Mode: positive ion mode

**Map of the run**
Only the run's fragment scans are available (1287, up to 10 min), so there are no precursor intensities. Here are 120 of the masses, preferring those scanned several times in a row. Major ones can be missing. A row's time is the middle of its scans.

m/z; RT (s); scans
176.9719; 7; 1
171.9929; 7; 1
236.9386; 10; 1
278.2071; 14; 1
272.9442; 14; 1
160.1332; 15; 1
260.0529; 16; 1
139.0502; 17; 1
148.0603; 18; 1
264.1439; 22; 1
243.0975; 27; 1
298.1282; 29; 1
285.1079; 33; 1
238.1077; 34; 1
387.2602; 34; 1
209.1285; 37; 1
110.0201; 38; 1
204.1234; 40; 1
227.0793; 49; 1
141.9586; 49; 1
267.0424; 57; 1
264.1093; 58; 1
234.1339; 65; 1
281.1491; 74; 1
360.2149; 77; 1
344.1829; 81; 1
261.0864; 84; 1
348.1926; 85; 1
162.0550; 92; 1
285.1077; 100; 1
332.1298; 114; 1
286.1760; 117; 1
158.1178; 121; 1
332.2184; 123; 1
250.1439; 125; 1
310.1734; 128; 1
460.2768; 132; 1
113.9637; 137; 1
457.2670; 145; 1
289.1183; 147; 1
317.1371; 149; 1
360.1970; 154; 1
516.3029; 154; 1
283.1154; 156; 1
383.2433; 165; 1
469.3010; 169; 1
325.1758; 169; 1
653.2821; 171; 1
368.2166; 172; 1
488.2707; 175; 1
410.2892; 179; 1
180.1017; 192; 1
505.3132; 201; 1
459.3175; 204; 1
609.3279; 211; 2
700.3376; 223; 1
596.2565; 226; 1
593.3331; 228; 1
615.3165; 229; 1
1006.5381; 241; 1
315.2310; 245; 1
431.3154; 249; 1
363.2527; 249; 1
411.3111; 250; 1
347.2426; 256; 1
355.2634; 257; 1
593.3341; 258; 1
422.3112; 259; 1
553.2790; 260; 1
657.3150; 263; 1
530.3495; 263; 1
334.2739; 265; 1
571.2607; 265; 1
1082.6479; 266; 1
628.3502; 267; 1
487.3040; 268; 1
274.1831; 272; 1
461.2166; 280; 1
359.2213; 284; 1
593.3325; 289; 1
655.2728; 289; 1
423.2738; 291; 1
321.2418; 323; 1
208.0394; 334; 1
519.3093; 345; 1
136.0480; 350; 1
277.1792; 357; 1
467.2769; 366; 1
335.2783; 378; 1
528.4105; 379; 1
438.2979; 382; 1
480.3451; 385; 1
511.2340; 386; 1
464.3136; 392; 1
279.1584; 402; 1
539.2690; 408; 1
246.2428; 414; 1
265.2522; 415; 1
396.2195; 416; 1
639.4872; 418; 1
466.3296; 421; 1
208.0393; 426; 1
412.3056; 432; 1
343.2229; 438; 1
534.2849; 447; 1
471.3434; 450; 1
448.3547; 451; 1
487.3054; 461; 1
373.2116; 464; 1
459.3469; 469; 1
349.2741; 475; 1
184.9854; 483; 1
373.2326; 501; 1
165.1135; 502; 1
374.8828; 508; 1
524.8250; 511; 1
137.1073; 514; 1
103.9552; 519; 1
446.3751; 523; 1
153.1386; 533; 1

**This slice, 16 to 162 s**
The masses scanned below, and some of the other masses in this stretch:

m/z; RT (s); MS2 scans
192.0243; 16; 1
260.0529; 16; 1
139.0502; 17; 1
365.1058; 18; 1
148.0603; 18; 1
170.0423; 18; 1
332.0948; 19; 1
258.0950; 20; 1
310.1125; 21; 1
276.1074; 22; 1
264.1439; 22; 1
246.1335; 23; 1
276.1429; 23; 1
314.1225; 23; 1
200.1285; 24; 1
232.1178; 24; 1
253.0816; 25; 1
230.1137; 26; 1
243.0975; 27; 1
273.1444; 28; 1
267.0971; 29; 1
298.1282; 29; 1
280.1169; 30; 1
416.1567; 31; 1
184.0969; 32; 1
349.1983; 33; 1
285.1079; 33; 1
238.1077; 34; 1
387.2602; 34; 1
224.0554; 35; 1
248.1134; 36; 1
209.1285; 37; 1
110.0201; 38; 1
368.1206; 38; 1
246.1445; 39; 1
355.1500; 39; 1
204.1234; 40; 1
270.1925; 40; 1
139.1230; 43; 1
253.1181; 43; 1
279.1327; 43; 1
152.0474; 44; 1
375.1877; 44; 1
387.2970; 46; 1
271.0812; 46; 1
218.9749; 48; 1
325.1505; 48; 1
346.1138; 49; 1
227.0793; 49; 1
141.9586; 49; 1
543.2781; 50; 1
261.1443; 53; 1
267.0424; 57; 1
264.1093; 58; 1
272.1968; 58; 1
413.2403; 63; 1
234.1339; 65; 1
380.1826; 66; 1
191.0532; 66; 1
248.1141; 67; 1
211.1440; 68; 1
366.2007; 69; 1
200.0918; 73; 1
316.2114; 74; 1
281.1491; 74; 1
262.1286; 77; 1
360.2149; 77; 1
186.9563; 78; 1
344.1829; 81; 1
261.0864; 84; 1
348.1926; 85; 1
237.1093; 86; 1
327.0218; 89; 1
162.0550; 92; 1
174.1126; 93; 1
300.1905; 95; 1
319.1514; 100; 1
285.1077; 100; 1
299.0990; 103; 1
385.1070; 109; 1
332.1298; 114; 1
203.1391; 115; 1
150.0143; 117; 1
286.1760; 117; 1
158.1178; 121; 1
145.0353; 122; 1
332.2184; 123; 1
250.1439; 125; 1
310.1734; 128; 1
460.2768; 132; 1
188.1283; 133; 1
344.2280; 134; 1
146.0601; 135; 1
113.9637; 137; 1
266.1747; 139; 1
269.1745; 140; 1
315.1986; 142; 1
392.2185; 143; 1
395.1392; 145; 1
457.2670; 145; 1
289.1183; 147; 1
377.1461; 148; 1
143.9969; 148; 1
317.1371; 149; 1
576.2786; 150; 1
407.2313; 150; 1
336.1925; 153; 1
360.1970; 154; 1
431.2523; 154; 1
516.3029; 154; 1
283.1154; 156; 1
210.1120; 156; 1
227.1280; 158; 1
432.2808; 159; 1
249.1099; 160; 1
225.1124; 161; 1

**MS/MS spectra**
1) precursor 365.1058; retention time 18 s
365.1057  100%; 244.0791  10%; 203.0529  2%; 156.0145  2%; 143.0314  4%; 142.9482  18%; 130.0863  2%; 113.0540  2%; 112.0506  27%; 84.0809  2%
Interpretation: Ion formula probably C12H22NaO11+. May be an in-source fragment.

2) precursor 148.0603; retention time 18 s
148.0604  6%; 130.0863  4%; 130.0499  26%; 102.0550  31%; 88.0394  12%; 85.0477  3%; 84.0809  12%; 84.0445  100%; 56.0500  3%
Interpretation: Neutral formula C5H9NO4 ([M+H]+); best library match glutamic acid, SMILES NC(CCC(=O)O)C(=O)O.
Fragment ions:
  56.0500: C3H6N+ (loss of C2H4O4)
  84.0445: C4H6NO+ (loss of CH2O2 + H2O)
  102.0550: C4H8NO2+ (loss of CH2O2)
  130.0499: C5H8NO3+ (loss of H2O)
  148.0604: precursor

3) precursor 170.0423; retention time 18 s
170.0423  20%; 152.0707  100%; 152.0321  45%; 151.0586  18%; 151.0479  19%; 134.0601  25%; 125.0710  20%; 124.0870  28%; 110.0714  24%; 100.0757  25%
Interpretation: Comes out with scan 2, and the two masses fit one molecule, C5H9NO4, as [M+H]+ there and [M+Na]+ here. The ion is then C5H9NNaO4+.

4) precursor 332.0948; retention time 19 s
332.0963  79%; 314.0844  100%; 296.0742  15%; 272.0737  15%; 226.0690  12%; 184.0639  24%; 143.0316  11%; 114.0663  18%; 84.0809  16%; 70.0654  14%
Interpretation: C11H19NNaO9+; most likely C11H19NO9 as [M+Na]+. No structure assigned. Confidence 0.96.
Fragment ions:
  70.0654: C4H8N+
  84.0809: C5H10N+
  143.0316: C4H8NaO4+
  226.0690: C8H13NNaO5+
  272.0737: C9H15NNaO7+ (loss of C2H4O2)
  314.0844: C11H17NNaO8+ (loss of H2O)
  332.0963: precursor
Structure candidates for C11H19NO9 [M+Na]+, most likely first:
  N-acetylneuraminate, CC(=O)NC1C(O)CC(O)(C(=O)O)OC1C(O)C(O)CO: 28%
  CC(=O)NC(O)(CC(=O)C(=O)O)CC(O)C(O)C(O)CO: 8%
  CC(=O)N(O)C1C(O)CC(O)(C(=O)O)OC1CC(O)CO: 7%
  CC(=O)NC1CC(O)(C(=O)O)OC(C(O)C(O)CO)C1O: 7%
  other: 50%

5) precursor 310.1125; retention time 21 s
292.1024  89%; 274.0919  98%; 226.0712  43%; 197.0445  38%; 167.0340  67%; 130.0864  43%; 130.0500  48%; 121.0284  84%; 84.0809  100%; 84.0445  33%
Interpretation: Elutes with scan 4, and together they fit one molecule, C11H19NO9, as [M+Na]+ there and [M+H]+ here. [M+H]+ of C11H19NO9; a weak lead is N-acetylneuraminate, CC(=O)NC1C(O)CC(O)(C(=O)O)OC1C(O)C(O)CO or something close to it. Confidence 0.68.
Fragment ions:
  84.0445: C4H6NO+
  84.0809: C5H10N+
  121.0284: C7H5O2+
  130.0500: C5H8NO3+
  130.0864: C6H12NO2+
  167.0340: C8H7O4+
  197.0445: C9H9O5+
  226.0712: C10H12NO5+
  274.0919: C11H16NO7+ (loss of 2 H2O)
  292.1024: C11H18NO8+ (loss of H2O)
Structure candidates for C11H19NO9 [M+H]+, most likely first:
  N-acetylneuraminate, CC(=O)NC1C(O)CC(O)(C(=O)O)OC1C(O)C(O)CO: 18%
  Aceneuramic acid, CC(=O)NC(C(O)CC(=O)C(=O)O)C(O)C(O)C(O)CO: 16%
  CC(=O)NC1C(C(=O)O)OC(C(O)C(O)CO)C(O)C1O: 6%
  CC(=O)NC(C(O)C(O)CO)C1OC(O)(C(=O)O)CC1O: 4%
  CC(=O)NC1C(O)CC2(OC1C(O)C(O)CO)OC2(O)O: 4%
  other: 52%

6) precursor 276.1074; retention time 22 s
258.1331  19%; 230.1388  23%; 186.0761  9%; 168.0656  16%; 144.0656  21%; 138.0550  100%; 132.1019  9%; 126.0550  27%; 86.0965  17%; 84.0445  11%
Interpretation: Composition C11H18NO7+; not identified further. Confidence 0.99.
Fragment ions:
  84.0445: C4H6NO+
  86.0965: C5H12N+
  126.0550: C6H8NO2+
  132.1019: C6H14NO2+
  138.0550: C7H8NO2+
  144.0656: C6H10NO3+
  168.0656: C8H10NO3+
  186.0761: C8H12NO4+ (loss of C3H6O3)
Structure candidates, most likely first:
  CC(O)=NC1C2OCC(O2)C(O)C1OC(C)C(=O)O as [M+H]+: 18%
  N-Acetylmuramic Acid, CC(=O)NC1C(O)OC(CO)C(O)C1OC(C)C(=O)O as [M+H-H2O]+: 16%
  other: 66%

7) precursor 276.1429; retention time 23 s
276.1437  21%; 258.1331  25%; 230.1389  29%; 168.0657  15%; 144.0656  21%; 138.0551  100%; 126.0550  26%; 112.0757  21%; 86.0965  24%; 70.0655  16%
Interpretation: Composition C12H22NO6+; not identified further. Confidence 1.00.
Fragment ions:
  70.0655: C4H8N+
  86.0965: C5H12N+
  112.0757: C6H10NO+
  126.0550: C6H8NO2+
  138.0551: C7H8NO2+
  144.0656: C6H10NO3+
  230.1389: C11H20NO4+ (loss of CH2O2)
  258.1331: C12H20NO5+ (loss of H2O)
  276.1437: precursor
Structure candidates for C12H23NO7 [M+H-H2O]+, most likely first:
  CC(C)CC(NC(C=O)C(O)C(O)C(O)CO)C(=O)O: 24%
  CC(C)CC(NCC(=O)C(O)C(O)C(O)CO)C(=O)O: 6%
  other: 70%

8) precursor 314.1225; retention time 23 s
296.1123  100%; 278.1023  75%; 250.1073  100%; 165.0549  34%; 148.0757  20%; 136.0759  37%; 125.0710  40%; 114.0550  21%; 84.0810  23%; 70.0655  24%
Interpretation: C14H20NO7+; most likely C14H19NO7 as [M+H]+. No structure assigned. Confidence 0.97.
Fragment ions:
  70.0655: C4H8N+
  84.0810: C5H10N+
  114.0550: C5H8NO2+
  136.0759: C8H10NO+
  148.0757: C9H10NO+
  165.0549: C9H9O3+
  250.1073: C13H16NO4+ (loss of CH2O2 + H2O)
  278.1023: C14H16NO5+ (loss of 2 H2O)
  296.1123: C14H18NO6+ (loss of H2O)
Structure candidates for C14H19NO7 [M+H]+, most likely first:
  O=C(O)C(Cc1ccc(O)cc1)NCC1(O)OCC(O)C1O (in silico): 13%
  O=C(O)C(Cc1ccc(O)cc1)NCC(=O)C(O)C(O)CO (in silico): 6%
  other: 81%

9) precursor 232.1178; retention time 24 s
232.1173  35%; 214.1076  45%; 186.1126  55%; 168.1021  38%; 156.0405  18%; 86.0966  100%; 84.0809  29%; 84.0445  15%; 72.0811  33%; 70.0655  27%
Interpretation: C10H18NO5+; most likely C10H17NO5 as [M+H]+. No structure assigned. Confidence 0.96.
Fragment ions:
  70.0655: C4H8N+
  72.0811: C4H10N+
  84.0445: C4H6NO+
  84.0809: C5H10N+
  86.0966: C5H12N+
  168.1021: C9H14NO2+ (loss of CH2O2 + H2O)
  186.1126: C9H16NO3+ (loss of CH2O2)
  214.1076: C10H16NO4+ (loss of H2O)
  232.1173: precursor

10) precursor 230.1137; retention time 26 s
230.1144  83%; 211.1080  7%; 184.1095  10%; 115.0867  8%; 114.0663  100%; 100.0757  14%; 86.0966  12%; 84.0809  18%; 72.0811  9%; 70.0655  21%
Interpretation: C9H16N3O4+; most likely C9H15N3O4 as [M+H]+. No structure assigned. Confidence 0.74.
Fragment ions:
  70.0655: C4H8N+
  72.0811: C4H10N+
  84.0809: C5H10N+
  86.0966: C5H12N+
  100.0757: C5H10NO+
  114.0663: C4H8N3O+
  115.0867: C5H11N2O+
  230.1144: precursor

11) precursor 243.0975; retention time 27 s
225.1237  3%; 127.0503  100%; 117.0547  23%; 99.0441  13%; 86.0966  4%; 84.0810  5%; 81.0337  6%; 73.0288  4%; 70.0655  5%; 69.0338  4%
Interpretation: [M+H]+, C10H14N2O5, Cc1cn(C2CC(O)C(CO)O2)c(=O)[nH]c1=O, Thymidine [level 2].
Fragment ions:
  69.0338: C4H5O+
  73.0288: C3H5O2+
  81.0337: C5H5O+
  99.0441: C5H7O2+
  117.0547: C5H9O3+ (*C1CC(O)C(CO)O1)
  127.0503: C5H7N2O2+ (*n1cc(C)c(=O)[nH]c1=O)

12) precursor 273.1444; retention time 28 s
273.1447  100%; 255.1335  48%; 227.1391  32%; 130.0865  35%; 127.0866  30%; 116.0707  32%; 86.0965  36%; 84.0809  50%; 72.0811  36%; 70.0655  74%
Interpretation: C12H21N2O5+; most likely C12H20N2O5 as [M+H]+. No structure assigned. Confidence 0.95. Likely class: Carboxylic acids and derivatives.
Fragment ions:
  70.0655: C4H8N+
  72.0811: C4H10N+
  84.0809: C5H10N+
  86.0965: C5H12N+
  116.0707: C5H10NO2+
  127.0866: C6H11N2O+
  130.0865: C6H12NO2+
  227.1391: C11H19N2O3+ (loss of CH2O2)
  255.1335: C12H19N2O4+ (loss of H2O)
  273.1447: precursor
Structure candidates for C12H20N2O5 [M+H]+, most likely first:
  NCCCCC(NC(=O)CC=CCC(=O)O)C(=O)O (in silico): 15%
  NC(CCCCC(=O)O)C(=O)N1CCCC1C(=O)O: 6%
  other: 79%

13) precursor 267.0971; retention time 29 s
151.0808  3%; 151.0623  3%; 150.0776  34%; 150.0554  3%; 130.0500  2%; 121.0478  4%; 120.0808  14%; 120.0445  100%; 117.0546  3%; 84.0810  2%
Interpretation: Aminobenzoyl-glutamate, Nc1ccc(C(=O)NC(CCC(=O)O)C(=O)O)cc1; C12H14N2O5, [M+H]+. No standard was run. Confidence 0.96. Likely class: Carboxylic acids and derivatives.
Fragment ions:
  120.0445: C7H6NO+ (*C(=O)c1ccc(N)cc1)
  120.0808: C8H10N+
Structure candidates for C12H14N2O5 [M+H]+, most likely first:
  Aminobenzoyl-glutamate, Nc1ccc(C(=O)NC(CCC(=O)O)C(=O)O)cc1: 96%
  other: 4%

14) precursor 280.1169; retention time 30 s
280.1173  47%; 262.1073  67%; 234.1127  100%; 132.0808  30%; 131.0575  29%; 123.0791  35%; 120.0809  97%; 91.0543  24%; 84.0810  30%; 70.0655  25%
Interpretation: Composition C14H18NO5+; not identified further. Confidence 0.99. Likely class: Carboxylic acids and derivatives.
Fragment ions:
  70.0655: C4H8N+
  84.0810: C5H10N+
  91.0543: C7H7+
  120.0809: C8H10N+
  132.0808: C9H10N+
  234.1127: C13H16NO3+ (loss of CH2O2)
  262.1073: C14H16NO4+ (loss of H2O)
  280.1173: precursor
Structure candidates for C14H19NO6 [M+H-H2O]+, most likely first:
  O=C(O)C(Cc1ccccc1)NCC(=O)C(O)C(O)CO: 27%
  O=C(O)C(Cc1ccccc1)NCC1(O)OCC(O)C1O: 11%
  other: 62%

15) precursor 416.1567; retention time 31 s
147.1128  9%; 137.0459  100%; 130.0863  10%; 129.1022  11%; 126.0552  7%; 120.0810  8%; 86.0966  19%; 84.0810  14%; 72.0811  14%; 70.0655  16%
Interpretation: Ion formula probably C19H22N5O6+. Confidence 0.55.
Fragment ions:
  70.0655: C4H8N+
  72.0811: C4H10N+
  84.0810: C5H10N+
  86.0966: C5H12N+
  120.0810: C8H10N+
  126.0552: C6H8NO2+
  129.1022: C6H13N2O+
  130.0863: C6H12NO2+
  137.0459: C5H5N4O+
  147.1128: C6H15N2O2+
Structure candidates for C19H21N5O6 [M+H]+, most likely first:
  NC(Cc1ccccc1)C(=O)OCC1OC(n2cnc3c(=O)[nH]cnc32)C(O)C1O: 35%
  other: 65%

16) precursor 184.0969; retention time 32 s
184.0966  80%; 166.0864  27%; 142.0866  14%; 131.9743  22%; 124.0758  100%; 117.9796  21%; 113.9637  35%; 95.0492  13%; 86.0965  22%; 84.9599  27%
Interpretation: Composition C9H14NO3+; not identified further. Confidence 1.00.
Fragment ions:
  86.0965: C5H12N+ (loss of C4H2O3)
  95.0492: C6H7O+ (loss of C3H7NO2)
  124.0758: C7H10NO+ (loss of C2H4O2)
  142.0866: C7H12NO2+ (loss of C2H2O)
  166.0864: C9H12NO2+ (loss of H2O)
  184.0966: precursor

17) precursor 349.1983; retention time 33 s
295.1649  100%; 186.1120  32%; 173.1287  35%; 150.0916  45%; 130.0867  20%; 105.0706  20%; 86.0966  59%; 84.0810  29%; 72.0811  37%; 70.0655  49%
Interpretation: C15H29N2O7+; most likely C15H28N2O7 as [M+H]+. No structure assigned. Confidence 0.90.
Fragment ions:
  70.0655: C4H8N+
  72.0811: C4H10N+
  84.0810: C5H10N+
  86.0966: C5H12N+
  105.0706: C8H9+
  130.0867: C6H12NO2+
  150.0916: C9H12NO+
  173.1287: C8H17N2O2+
  186.1120: C9H16NO3+
  295.1649: C15H23N2O4+ (loss of 3 H2O)

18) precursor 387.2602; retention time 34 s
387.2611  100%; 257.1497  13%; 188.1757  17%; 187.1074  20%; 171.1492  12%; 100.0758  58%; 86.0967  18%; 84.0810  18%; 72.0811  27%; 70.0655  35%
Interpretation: C18H35N4O5+; most likely C18H34N4O5 as [M+H]+. No structure assigned. Confidence 0.96.
Fragment ions:
  70.0655: C4H8N+
  72.0811: C4H10N+
  84.0810: C5H10N+
  86.0967: C5H12N+
  100.0758: C5H10NO+
  171.1492: C9H19N2O+
  187.1074: C8H15N2O3+
  188.1757: C9H22N3O+
  257.1497: C12H21N2O4+
  387.2611: precursor

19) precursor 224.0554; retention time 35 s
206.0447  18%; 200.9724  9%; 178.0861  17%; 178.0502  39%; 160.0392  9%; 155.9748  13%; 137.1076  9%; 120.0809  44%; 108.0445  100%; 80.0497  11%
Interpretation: C10H10NO5+; most likely C10H9NO5 as [M+H]+. No structure assigned. Confidence 0.70.
Fragment ions:
  80.0497: C5H6N+
  108.0445: C6H6NO+
  160.0392: C9H6NO2+ (loss of CH2O2 + H2O)
  178.0502: C9H8NO3+ (loss of CH2O2)
  206.0447: C10H8NO4+ (loss of H2O)
Structure candidates for C10H9NO5 [M+H]+, most likely first:
  O=Cc1ccc2n1C(CC(=O)O)C(=O)OC2 (in silico): 9%
  O=C1C=CC(=NC(CC(=O)O)C(=O)O)C=C1 (in silico): 4%
  other: 87%

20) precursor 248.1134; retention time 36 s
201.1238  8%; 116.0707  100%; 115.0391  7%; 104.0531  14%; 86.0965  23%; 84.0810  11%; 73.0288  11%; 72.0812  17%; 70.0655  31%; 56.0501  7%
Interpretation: C10H18NO6+; most likely C10H17NO6 as [M+H]+. No structure assigned. Confidence 0.82.
Fragment ions:
  56.0501: C3H6N+
  70.0655: C4H8N+
  72.0812: C4H10N+
  73.0288: C3H5O2+
  84.0810: C5H10N+
  86.0965: C5H12N+
  115.0391: C5H7O3+
  116.0707: C5H10NO2+
Structure candidates for C10H17NO6 [M+H]+, most likely first:
  O=C(O)C1CCCN1C1OCC(O)C(O)C1O: 11%
  O=C(O)C1CCCN1C1OC(CO)C(O)C1O (in silico): 7%
  O=C(OC1C(CO)OC(O)C1O)C1CCCN1: 5%
  other: 77%

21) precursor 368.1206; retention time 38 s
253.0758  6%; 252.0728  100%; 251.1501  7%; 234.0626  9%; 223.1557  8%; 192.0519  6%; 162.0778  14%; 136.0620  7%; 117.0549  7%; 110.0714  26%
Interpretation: C14H18N5O7+; most likely C14H17N5O7 as [M+H]+. No structure assigned. Confidence 0.96.
Fragment ions:
  110.0714: C5H8N3+
  117.0549: C5H9O3+
  136.0620: C5H6N5+
  162.0778: C7H8N5+
  192.0519: C7H6N5O2+
  234.0626: C9H8N5O3+
  252.0728: C9H10N5O4+
Structure candidates for C14H17N5O7 [M+H]+, most likely first:
  O=C(O)CC(Nc1ncnc2c1ncn2C1CC(O)C(CO)O1)C(=O)O (in silico): 21%
  other: 79%

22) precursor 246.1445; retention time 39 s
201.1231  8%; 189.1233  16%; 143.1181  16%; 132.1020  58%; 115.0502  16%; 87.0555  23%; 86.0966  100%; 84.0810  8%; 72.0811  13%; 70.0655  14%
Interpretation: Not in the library, but it fragments like aspartylleucine (CC(C)CC(NC(=O)C(N)CC(=O)O)C(=O)O) offset by -0.9840 = +HN -O. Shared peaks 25, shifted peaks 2. Ion C10H20N3O4+, neutral C10H19N3O4. Probably O replaced by NH (such as acid to amide); the site is not known. Treat the relationship as a lead only.
Fragment ions:
  70.0655: C4H8N+
  72.0811: C4H10N+
  84.0810: C5H10N+
  86.0966: C5H12N+
  87.0555: C3H7N2O+
  115.0502: C4H7N2O2+
  132.1020: C6H14NO2+
  143.1181: C7H15N2O+
  189.1233: C8H17N2O3+ (loss of C2H3NO)
  201.1231: C9H17N2O3+ (loss of CH3NO)

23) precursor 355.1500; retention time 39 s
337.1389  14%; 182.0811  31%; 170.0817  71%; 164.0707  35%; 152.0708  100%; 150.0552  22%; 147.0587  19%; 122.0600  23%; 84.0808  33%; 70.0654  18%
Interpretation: C16H23N2O7+; most likely C16H22N2O7 as [M+H]+. No structure assigned. Confidence 0.81.
Fragment ions:
  70.0654: C4H8N+
  84.0808: C5H10N+
  122.0600: C7H8NO+
  150.0552: C8H8NO2+
  152.0708: C8H10NO2+
  164.0707: C9H10NO2+
  170.0817: C8H12NO3+
  182.0811: C9H12NO3+
  337.1389: C16H21N2O6+ (loss of H2O)

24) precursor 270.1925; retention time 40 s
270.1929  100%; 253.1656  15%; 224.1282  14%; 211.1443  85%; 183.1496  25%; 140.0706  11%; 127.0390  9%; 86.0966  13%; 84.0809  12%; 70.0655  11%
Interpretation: C12H24N5O2+; most likely C12H23N5O2 as [M+H]+. No structure assigned. Confidence 0.90.
Fragment ions:
  70.0655: C4H8N+
  84.0809: C5H10N+
  86.0966: C5H12N+
  140.0706: C7H10NO2+
  183.1496: C10H19N2O+ (loss of C2H5N3O)
  211.1443: C11H19N2O2+ (loss of CH5N3)
  253.1656: C12H21N4O2+ (loss of NH3)
  270.1929: precursor
Structure candidates for C12H23N5O2 [M+H]+, most likely first:
  cyclo(L-Leu-Arg), CC(C)CC1NC(=O)C(CCCNC(=N)N)NC1=O: 45%
  CCC(C)C1NC(=O)C(CCCNC(=N)N)NC1=O (in silico): 4%
  other: 51%

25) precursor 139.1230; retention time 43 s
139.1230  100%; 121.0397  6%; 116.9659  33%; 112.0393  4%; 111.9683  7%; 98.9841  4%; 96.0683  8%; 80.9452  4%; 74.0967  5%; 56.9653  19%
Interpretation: Ion formula probably C8H15N2+. Another ion of the same compound would help confirm this.

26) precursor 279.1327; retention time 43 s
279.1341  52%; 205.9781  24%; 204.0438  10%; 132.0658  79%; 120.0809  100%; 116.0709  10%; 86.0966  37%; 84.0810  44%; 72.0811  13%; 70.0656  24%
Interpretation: C14H19N2O4+; most likely C14H18N2O4 as [M+H]+. No structure assigned. Confidence 0.96. Likely class: Carboxylic acids and derivatives.
Fragment ions:
  70.0656: C4H8N+
  72.0811: C4H10N+
  84.0810: C5H10N+
  86.0966: C5H12N+
  116.0709: C5H10NO2+
  120.0809: C8H10N+
  132.0658: C5H10NO3+
  279.1341: precursor
Structure candidates for C14H18N2O4 [M+H]+, most likely first:
  NC(Cc1ccccc1)C(=O)N1CC(O)CC1C(=O)O: 39%
  other: 61%

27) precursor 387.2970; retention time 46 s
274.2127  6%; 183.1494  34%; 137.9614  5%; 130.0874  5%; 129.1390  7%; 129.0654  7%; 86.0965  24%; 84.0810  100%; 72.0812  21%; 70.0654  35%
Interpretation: Ranked ion formulas (unconfirmed): C19H39N4O4+, score 0.59. Top candidate: [M+H]+ of C19H38N4O4. Assuming C19H39N4O4+: assigned ions: 274.2127 C13H28N3O3+, 183.1494 C10H19N2O+, 129.1390 C7H17N2+, 129.0654 C5H9N2O2+, 86.0965 C5H12N+, 84.0810 C5H10N+, 72.0812 C4H10N+, 70.0654 C4H8N+.

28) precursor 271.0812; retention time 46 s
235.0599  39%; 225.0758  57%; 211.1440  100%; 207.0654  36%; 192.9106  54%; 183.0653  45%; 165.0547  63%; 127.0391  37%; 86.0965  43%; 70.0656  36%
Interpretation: Precursor loses 2 H2O to 235.0599, CH2O2 to 225.0758, CH2O2 + H2O to 207.0654. Small ions: 127.0391 C6H7O3+, 70.0656 C4H8N+. Commonly read as 70.0656 (proline immonium), though other structures fit.

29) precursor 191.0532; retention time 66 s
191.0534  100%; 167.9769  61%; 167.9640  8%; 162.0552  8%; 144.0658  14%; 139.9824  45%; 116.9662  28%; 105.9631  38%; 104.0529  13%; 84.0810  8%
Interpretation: Ion formula probably C10H8NO3+. What was isolated is the M+1 isotope of that ion.

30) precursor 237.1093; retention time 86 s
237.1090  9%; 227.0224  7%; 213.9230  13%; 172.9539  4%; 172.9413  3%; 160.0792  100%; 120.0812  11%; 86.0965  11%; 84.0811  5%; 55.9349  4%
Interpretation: Small ions: 86.0965 C5H12N+. Ranked ion formulas (unconfirmed): C9H21N2OS2+, score 0.09.

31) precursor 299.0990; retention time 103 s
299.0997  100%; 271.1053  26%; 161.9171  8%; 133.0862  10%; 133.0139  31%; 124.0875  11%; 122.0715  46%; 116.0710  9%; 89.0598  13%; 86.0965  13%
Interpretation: Precursor loses CO to 271.1053. Small ions: 133.0862 C6H13O3+, 122.0715 C6H8N3+, 116.0710 C5H10NO2+, 89.0598 C4H9O2+, 86.0965 C5H12N+. Commonly read as 133.0862 (polyethylene glycol unit), 89.0598 (polyethylene glycol unit), 86.0965 (leucine or isoleucine immonium), though other structures fit.

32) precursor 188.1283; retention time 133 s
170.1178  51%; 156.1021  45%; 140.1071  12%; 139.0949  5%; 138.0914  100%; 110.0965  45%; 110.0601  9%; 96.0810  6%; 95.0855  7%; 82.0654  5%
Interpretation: C9H18NO3+; most likely C9H17NO3 as [M+H]+. No structure assigned. Confidence 0.99.
Fragment ions:
  82.0654: C5H8N+
  95.0855: C7H11+ (loss of C2H7NO3)
  96.0810: C6H10N+ (loss of C3H8O3)
  110.0601: C6H8NO+
  110.0965: C7H12N+ (loss of C2H6O3)
  138.0914: C8H12NO+
  140.1071: C8H14NO+ (loss of CH4O2)
  156.1021: C8H14NO2+ (loss of CH4O)
  170.1178: C9H16NO2+ (loss of H2O)

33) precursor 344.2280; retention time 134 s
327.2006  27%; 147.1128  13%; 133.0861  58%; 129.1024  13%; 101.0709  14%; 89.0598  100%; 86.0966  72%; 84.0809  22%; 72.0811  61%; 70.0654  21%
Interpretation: Composition C14H34NO8+; not identified further. Confidence 1.00.
Fragment ions:
  89.0598: C4H9O2+
  133.0861: C6H13O3+
  327.2006: C14H31O8+ (loss of NH3)

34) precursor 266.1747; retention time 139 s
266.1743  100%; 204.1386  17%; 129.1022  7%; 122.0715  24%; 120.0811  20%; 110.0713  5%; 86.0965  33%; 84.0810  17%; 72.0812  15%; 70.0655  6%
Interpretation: Composition C15H24NO3+; not identified further. Confidence 0.98.
Fragment ions:
  70.0655: C4H8N+
  72.0812: C4H10N+
  84.0810: C5H10N+
  86.0965: C5H12N+
  120.0811: C8H10N+
  204.1386: C13H18NO+ (loss of C2H6O2)
  266.1743: precursor
Structure candidates for C15H23NO3 [M+H]+, most likely first:
  oxprenolol, C=CCOc1ccccc1OCC(O)CNC(C)C: 21%
  other: 79%

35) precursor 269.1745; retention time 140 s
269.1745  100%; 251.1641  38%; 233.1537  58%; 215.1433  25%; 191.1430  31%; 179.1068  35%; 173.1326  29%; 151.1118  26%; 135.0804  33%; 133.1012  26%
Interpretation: C15H25O4+; most likely C15H24O4 as [M+H]+. No structure assigned. Confidence 0.89.
Fragment ions:
  133.1012: C10H13+
  135.0804: C9H11O+
  151.1118: C10H15O+
  173.1326: C13H17+
  179.1068: C11H15O2+ (loss of C4H10O2)
  191.1430: C13H19O+ (loss of C2H6O3)
  215.1433: C15H19O+ (loss of 3 H2O)
  233.1537: C15H21O2+ (loss of 2 H2O)
  251.1641: C15H23O3+ (loss of H2O)
  269.1745: precursor
Structure candidates for C15H24O4 [M+H]+, most likely first:
  Deoxydihydro-artemisinin, CC1CCC2C(C)C(O)OC3OC4(C)CCC1C32O4: 10%
  CC1CCC2C(C)COC3OC4(C)CCC1C32OO4: 3%
  other: 87%

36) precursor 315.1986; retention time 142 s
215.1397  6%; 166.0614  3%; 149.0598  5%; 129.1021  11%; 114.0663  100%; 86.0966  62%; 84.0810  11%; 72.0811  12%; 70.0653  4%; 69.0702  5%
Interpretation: Small ions: 129.1021 C6H13N2O+, 114.0663 C4H8N3O+, 86.0966 C5H12N+, 84.0810 C5H10N+, 72.0811 C4H10N+, 69.0702 C5H9+. Commonly read as 86.0966 (leucine or isoleucine immonium), though other structures fit.

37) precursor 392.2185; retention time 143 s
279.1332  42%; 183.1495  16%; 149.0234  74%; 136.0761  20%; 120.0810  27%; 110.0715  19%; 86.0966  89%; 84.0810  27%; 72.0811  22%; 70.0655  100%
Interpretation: C20H30N3O5+; most likely C20H29N3O5 as [M+H]+. No structure assigned. Confidence 0.93.
Fragment ions:
  70.0655: C4H8N+
  72.0811: C4H10N+
  84.0810: C5H10N+
  86.0966: C5H12N+
  110.0715: C5H8N3+
  120.0810: C8H10N+
  136.0761: C8H10NO+
  149.0234: C8H5O3+
  183.1495: C10H19N2O+
  279.1332: C14H19N2O4+
Structure candidates for C20H29N3O5 [M+H]+, most likely first:
  Leu-Pro-Tyr, CC(C)CC(N)C(=O)N1CCCC1C(=O)NC(Cc1ccc(O)cc1)C(=O)O: 6%
  Ile-Pro-Tyr, CCC(C)C(N)C(=O)N1CCCC1C(=O)NC(Cc1ccc(O)cc1)C(=O)O: 3%
  Leu-Tyr-Pro, CC(C)CC(N)C(=O)NC(Cc1ccc(O)cc1)C(=O)N1CCCC1C(=O)O: 3%
  other: 88%

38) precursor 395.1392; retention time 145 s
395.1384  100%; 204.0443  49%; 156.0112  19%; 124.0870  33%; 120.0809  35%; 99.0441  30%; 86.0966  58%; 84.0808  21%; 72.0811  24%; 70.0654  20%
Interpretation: Small ions: 124.0870 C6H10N3+, 120.0809 C8H10N+, 99.0441 C5H7O2+, 86.0966 C5H12N+, 84.0808 C5H10N+, 72.0811 C4H10N+, 70.0654 C4H8N+. Commonly read as 120.0809 (phenylalanine immonium), 86.0966 (leucine or isoleucine immonium), 84.0808 (lysine or pipecolate immonium), though other structures fit. Ranked ion formulas (unconfirmed): C17H23N4O5S+, score 0.12.

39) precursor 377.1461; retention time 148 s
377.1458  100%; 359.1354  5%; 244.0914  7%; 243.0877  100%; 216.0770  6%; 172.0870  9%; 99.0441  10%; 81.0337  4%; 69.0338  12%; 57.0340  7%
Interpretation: [M+H]+, C17H20N4O6, Cc1cc2nc3c(O)nc(=O)nc-3n(CC(O)C(O)C(O)CO)c2cc1C, Riboflavin [level 2].
Fragment ions:
  57.0340: C3H5O+
  69.0338: C4H5O+
  81.0337: C5H5O+
  99.0441: C5H7O2+
  172.0870: C10H10N3+
  216.0770: C11H10N3O2+
  243.0877: C12H11N4O2+ (*n1c2nc(=O)nc(O)c-2nc2cc(C)c(C)cc21)
  359.1354: C17H19N4O5+ (loss of H2O)
  377.1458: precursor

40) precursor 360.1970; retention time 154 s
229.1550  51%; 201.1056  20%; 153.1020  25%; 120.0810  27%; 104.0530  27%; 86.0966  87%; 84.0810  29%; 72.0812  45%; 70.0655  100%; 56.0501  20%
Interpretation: Ion formula probably C16H30N3O4S+. This scan alone may not settle the call. Confidence 0.72.
Fragment ions:
  56.0501: C3H6N+
  70.0655: C4H8N+
  72.0812: C4H10N+
  84.0810: C5H10N+
  86.0966: C5H12N+
  104.0530: C4H10NS+
  120.0810: C8H10N+
  153.1020: C8H13N2O+
  201.1056: C9H17N2OS+
  229.1550: C11H21N2O3+
Structure candidates for C16H29N3O4S [M+H]+, most likely first:
  Met-Pro-Ile, CCC(C)C(NC(=O)C1CCCN1C(=O)C(N)CCSC)C(=O)O: 15%
  other: 85%

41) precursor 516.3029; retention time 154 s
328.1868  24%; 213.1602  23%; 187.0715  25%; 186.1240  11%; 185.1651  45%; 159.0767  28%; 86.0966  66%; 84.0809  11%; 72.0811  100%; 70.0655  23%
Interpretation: C23H42N5O8+; most likely C23H41N5O8 as [M+H]+. No structure assigned. Confidence 0.99.
Fragment ions:
  70.0655: C4H8N+
  72.0811: C4H10N+
  84.0809: C5H10N+
  86.0966: C5H12N+
  159.0767: C6H11N2O3+
  185.1651: C10H21N2O+
  186.1240: C8H16N3O2+
  187.0715: C7H11N2O4+
  213.1602: C11H21N2O2+
  328.1868: C15H26N3O5+

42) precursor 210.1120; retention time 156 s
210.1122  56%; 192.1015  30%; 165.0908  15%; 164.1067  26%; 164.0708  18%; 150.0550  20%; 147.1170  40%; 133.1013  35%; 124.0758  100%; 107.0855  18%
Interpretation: C11H16NO3+; most likely C11H15NO3 as [M+H]+. No structure assigned. Confidence 0.80.
Fragment ions:
  107.0855: C8H11+
  124.0758: C7H10NO+ (loss of C4H6O2)
  133.1013: C10H13+ (loss of CH3NO3)
  150.0550: C8H8NO2+ (loss of C3H8O)
  164.0708: C9H10NO2+ (loss of C2H6O)
  164.1067: C10H14NO+ (loss of CH2O2)
  165.0908: C10H13O2+ (loss of CH3NO)
  192.1015: C11H14NO2+ (loss of H2O)
  210.1122: precursor

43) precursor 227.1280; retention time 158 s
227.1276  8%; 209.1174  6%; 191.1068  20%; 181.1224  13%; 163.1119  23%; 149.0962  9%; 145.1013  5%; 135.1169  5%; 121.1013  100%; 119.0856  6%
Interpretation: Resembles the [M+H]+ spectrum of 2-Methyl-3-methoxy-4-phenylbutyric acid (COC(Cc1ccccc1)C(C)C(=O)O, m/z 209.1172); the precursor differs by +H2O. (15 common, 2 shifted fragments) That gives C12H19O4+. Most simply water added: a hydrated form, or a less dehydrated ion of the same compound, position undetermined. Treat the relationship as a lead only.
Fragment ions:
  119.0856: C9H11+
  121.1013: C9H13+
  135.1169: C10H15+ (loss of C2H4O4)
  145.1013: C11H13+
  149.0962: C10H13O+ (loss of C2H6O3)
  163.1119: C11H15O+ (loss of CH2O2 + H2O)
  181.1224: C11H17O2+ (loss of CH2O2)
  191.1068: C12H15O2+ (loss of 2 H2O)
  209.1174: C12H17O3+ (loss of H2O)
  227.1276: precursor

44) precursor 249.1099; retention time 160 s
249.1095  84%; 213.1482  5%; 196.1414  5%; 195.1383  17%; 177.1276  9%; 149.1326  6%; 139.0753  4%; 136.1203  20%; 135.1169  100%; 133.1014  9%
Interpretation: Composition C12H18NaO4+; not identified further. Another ion of the same compound would help confirm this. Confidence 0.98.
Fragment ions:
  133.1014: C10H13+
  135.1169: C10H15+
  139.0753: C8H11O2+
  249.1095: precursor

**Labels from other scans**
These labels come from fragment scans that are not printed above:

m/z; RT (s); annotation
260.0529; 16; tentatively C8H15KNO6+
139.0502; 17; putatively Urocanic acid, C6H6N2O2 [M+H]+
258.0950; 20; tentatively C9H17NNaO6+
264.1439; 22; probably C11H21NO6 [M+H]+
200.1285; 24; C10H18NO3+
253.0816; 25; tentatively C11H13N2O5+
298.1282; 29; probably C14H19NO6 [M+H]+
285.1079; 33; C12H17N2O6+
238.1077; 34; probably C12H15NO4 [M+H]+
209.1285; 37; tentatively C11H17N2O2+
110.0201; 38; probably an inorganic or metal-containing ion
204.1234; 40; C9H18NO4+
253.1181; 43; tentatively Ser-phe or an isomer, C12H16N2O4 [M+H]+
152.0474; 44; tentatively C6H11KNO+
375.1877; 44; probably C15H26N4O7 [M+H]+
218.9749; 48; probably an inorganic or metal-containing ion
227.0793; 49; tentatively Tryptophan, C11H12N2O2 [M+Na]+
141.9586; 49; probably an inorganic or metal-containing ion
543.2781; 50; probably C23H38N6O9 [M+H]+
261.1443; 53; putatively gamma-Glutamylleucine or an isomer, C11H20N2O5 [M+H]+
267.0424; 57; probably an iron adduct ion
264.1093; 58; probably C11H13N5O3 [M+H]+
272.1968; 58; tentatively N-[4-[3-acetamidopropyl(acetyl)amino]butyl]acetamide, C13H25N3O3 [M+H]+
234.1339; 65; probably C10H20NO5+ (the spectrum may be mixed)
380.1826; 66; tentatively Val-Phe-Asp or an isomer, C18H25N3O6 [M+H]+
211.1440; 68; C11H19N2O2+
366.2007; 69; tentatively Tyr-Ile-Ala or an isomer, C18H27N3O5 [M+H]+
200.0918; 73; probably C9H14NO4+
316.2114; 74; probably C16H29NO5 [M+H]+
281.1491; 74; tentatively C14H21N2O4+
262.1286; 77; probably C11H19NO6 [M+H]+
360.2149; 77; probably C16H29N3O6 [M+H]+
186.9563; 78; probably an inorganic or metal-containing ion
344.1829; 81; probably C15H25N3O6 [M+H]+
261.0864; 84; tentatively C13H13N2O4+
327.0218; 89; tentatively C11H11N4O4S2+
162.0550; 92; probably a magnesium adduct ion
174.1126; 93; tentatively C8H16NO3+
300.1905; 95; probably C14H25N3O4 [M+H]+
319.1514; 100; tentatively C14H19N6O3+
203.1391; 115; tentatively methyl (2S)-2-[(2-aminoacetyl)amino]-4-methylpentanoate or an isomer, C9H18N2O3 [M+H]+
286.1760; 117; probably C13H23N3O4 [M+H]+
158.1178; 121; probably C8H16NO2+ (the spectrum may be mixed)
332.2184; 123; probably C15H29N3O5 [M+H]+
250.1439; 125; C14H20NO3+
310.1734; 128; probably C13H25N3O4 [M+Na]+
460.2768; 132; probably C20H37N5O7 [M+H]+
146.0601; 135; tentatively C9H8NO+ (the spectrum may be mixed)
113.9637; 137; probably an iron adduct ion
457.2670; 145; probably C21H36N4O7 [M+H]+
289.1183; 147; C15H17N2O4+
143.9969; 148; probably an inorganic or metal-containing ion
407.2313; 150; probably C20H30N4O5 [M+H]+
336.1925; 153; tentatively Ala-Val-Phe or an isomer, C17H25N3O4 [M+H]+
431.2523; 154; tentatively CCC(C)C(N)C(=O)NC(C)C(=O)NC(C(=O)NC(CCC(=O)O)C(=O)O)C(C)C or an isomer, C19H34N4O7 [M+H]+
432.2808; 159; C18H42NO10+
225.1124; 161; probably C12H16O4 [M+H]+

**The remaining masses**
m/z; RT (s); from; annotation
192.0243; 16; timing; probably [M+2Na-H]+ of the molecule that gives 148.0603 (putatively glutamic acid)
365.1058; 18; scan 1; tentatively C12H22NaO11+
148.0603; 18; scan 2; putatively glutamic acid, C5H9NO4 [M+H]+
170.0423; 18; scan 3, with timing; probably [M+Na]+ of the molecule that gives 148.0603 (putatively glutamic acid)
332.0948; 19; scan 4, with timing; probably [M+Na]+ of the molecule that gives 310.1125 (tentatively N-acetylneuraminate or an isomer)
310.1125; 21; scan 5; tentatively N-acetylneuraminate or an isomer, C11H19NO9 [M+H]+
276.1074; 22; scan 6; C11H18NO7+
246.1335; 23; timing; probably [M+H-H2O]+ of the molecule that gives 264.1439 (C11H21NO6)
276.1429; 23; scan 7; C12H22NO6+
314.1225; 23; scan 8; probably C14H19NO7 [M+H]+
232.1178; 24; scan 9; probably C10H17NO5 [M+H]+
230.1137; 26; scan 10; probably C9H15N3O4 [M+H]+
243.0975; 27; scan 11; putatively Thymidine, C10H14N2O5 [M+H]+
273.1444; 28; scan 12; probably C12H20N2O5 [M+H]+
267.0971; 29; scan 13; Aminobenzoyl-glutamate, C12H14N2O5 [M+H]+
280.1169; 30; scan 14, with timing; probably [M+H-H2O]+ of the molecule that gives 298.1282 (C14H19NO6)
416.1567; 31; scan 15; tentatively C19H22N5O6+
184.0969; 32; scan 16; C9H14NO3+
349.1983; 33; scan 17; probably C15H28N2O7 [M+H]+
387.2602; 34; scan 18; probably C18H34N4O5 [M+H]+
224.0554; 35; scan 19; probably C10H9NO5 [M+H]+
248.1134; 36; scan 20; probably C10H17NO6 [M+H]+
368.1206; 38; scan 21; probably C14H17N5O7 [M+H]+
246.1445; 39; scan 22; C10H20N3O4+
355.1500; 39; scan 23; probably C16H22N2O7 [M+H]+
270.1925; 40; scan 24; probably C12H23N5O2 [M+H]+
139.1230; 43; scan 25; tentatively C8H15N2+
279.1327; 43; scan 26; probably C14H18N2O4 [M+H]+
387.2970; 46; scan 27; unlabelled
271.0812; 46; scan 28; unlabelled
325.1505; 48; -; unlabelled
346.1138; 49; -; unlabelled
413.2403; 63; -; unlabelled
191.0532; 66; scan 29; perhaps an isotope peak of C10H8NO3+
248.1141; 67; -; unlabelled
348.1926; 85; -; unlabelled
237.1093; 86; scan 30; unlabelled
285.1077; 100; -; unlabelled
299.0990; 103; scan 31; unlabelled
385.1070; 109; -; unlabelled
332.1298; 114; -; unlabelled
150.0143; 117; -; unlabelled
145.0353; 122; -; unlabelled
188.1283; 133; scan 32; probably C9H17NO3 [M+H]+
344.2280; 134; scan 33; C14H34NO8+
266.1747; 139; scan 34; C15H24NO3+
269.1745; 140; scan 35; probably C15H24O4 [M+H]+
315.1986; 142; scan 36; unlabelled
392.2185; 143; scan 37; probably C20H29N3O5 [M+H]+
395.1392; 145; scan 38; unlabelled
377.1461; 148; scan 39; putatively Riboflavin, C17H20N4O6 [M+H]+
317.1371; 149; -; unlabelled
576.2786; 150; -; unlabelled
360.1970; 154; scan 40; tentatively C16H30N3O4S+
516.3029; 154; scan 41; probably C23H41N5O8 [M+H]+
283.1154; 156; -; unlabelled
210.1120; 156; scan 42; probably C11H15NO3 [M+H]+
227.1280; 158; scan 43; C12H19O4+
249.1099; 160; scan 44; probably C12H18NaO4+

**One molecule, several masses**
- At 18 s, 3 masses probably come from one molecule, putatively glutamic acid (C5H9NO4): 148.0603 [M+H]+, 170.0423 [M+Na]+ and 192.0243 [M+2Na-H]+.
- At 21 s, 2 masses probably come from one molecule, tentatively N-acetylneuraminate or an isomer (C11H19NO9): 310.1125 [M+H]+ and 332.0948 [M+Na]+.
- At 22 s, 2 masses probably come from one molecule, C11H21NO6: 264.1439 [M+H]+ and 246.1335 [M+H-H2O]+.
- At 29 s, 2 masses probably come from one molecule, C14H19NO6: 298.1282 [M+H]+ and 280.1169 [M+H-H2O]+.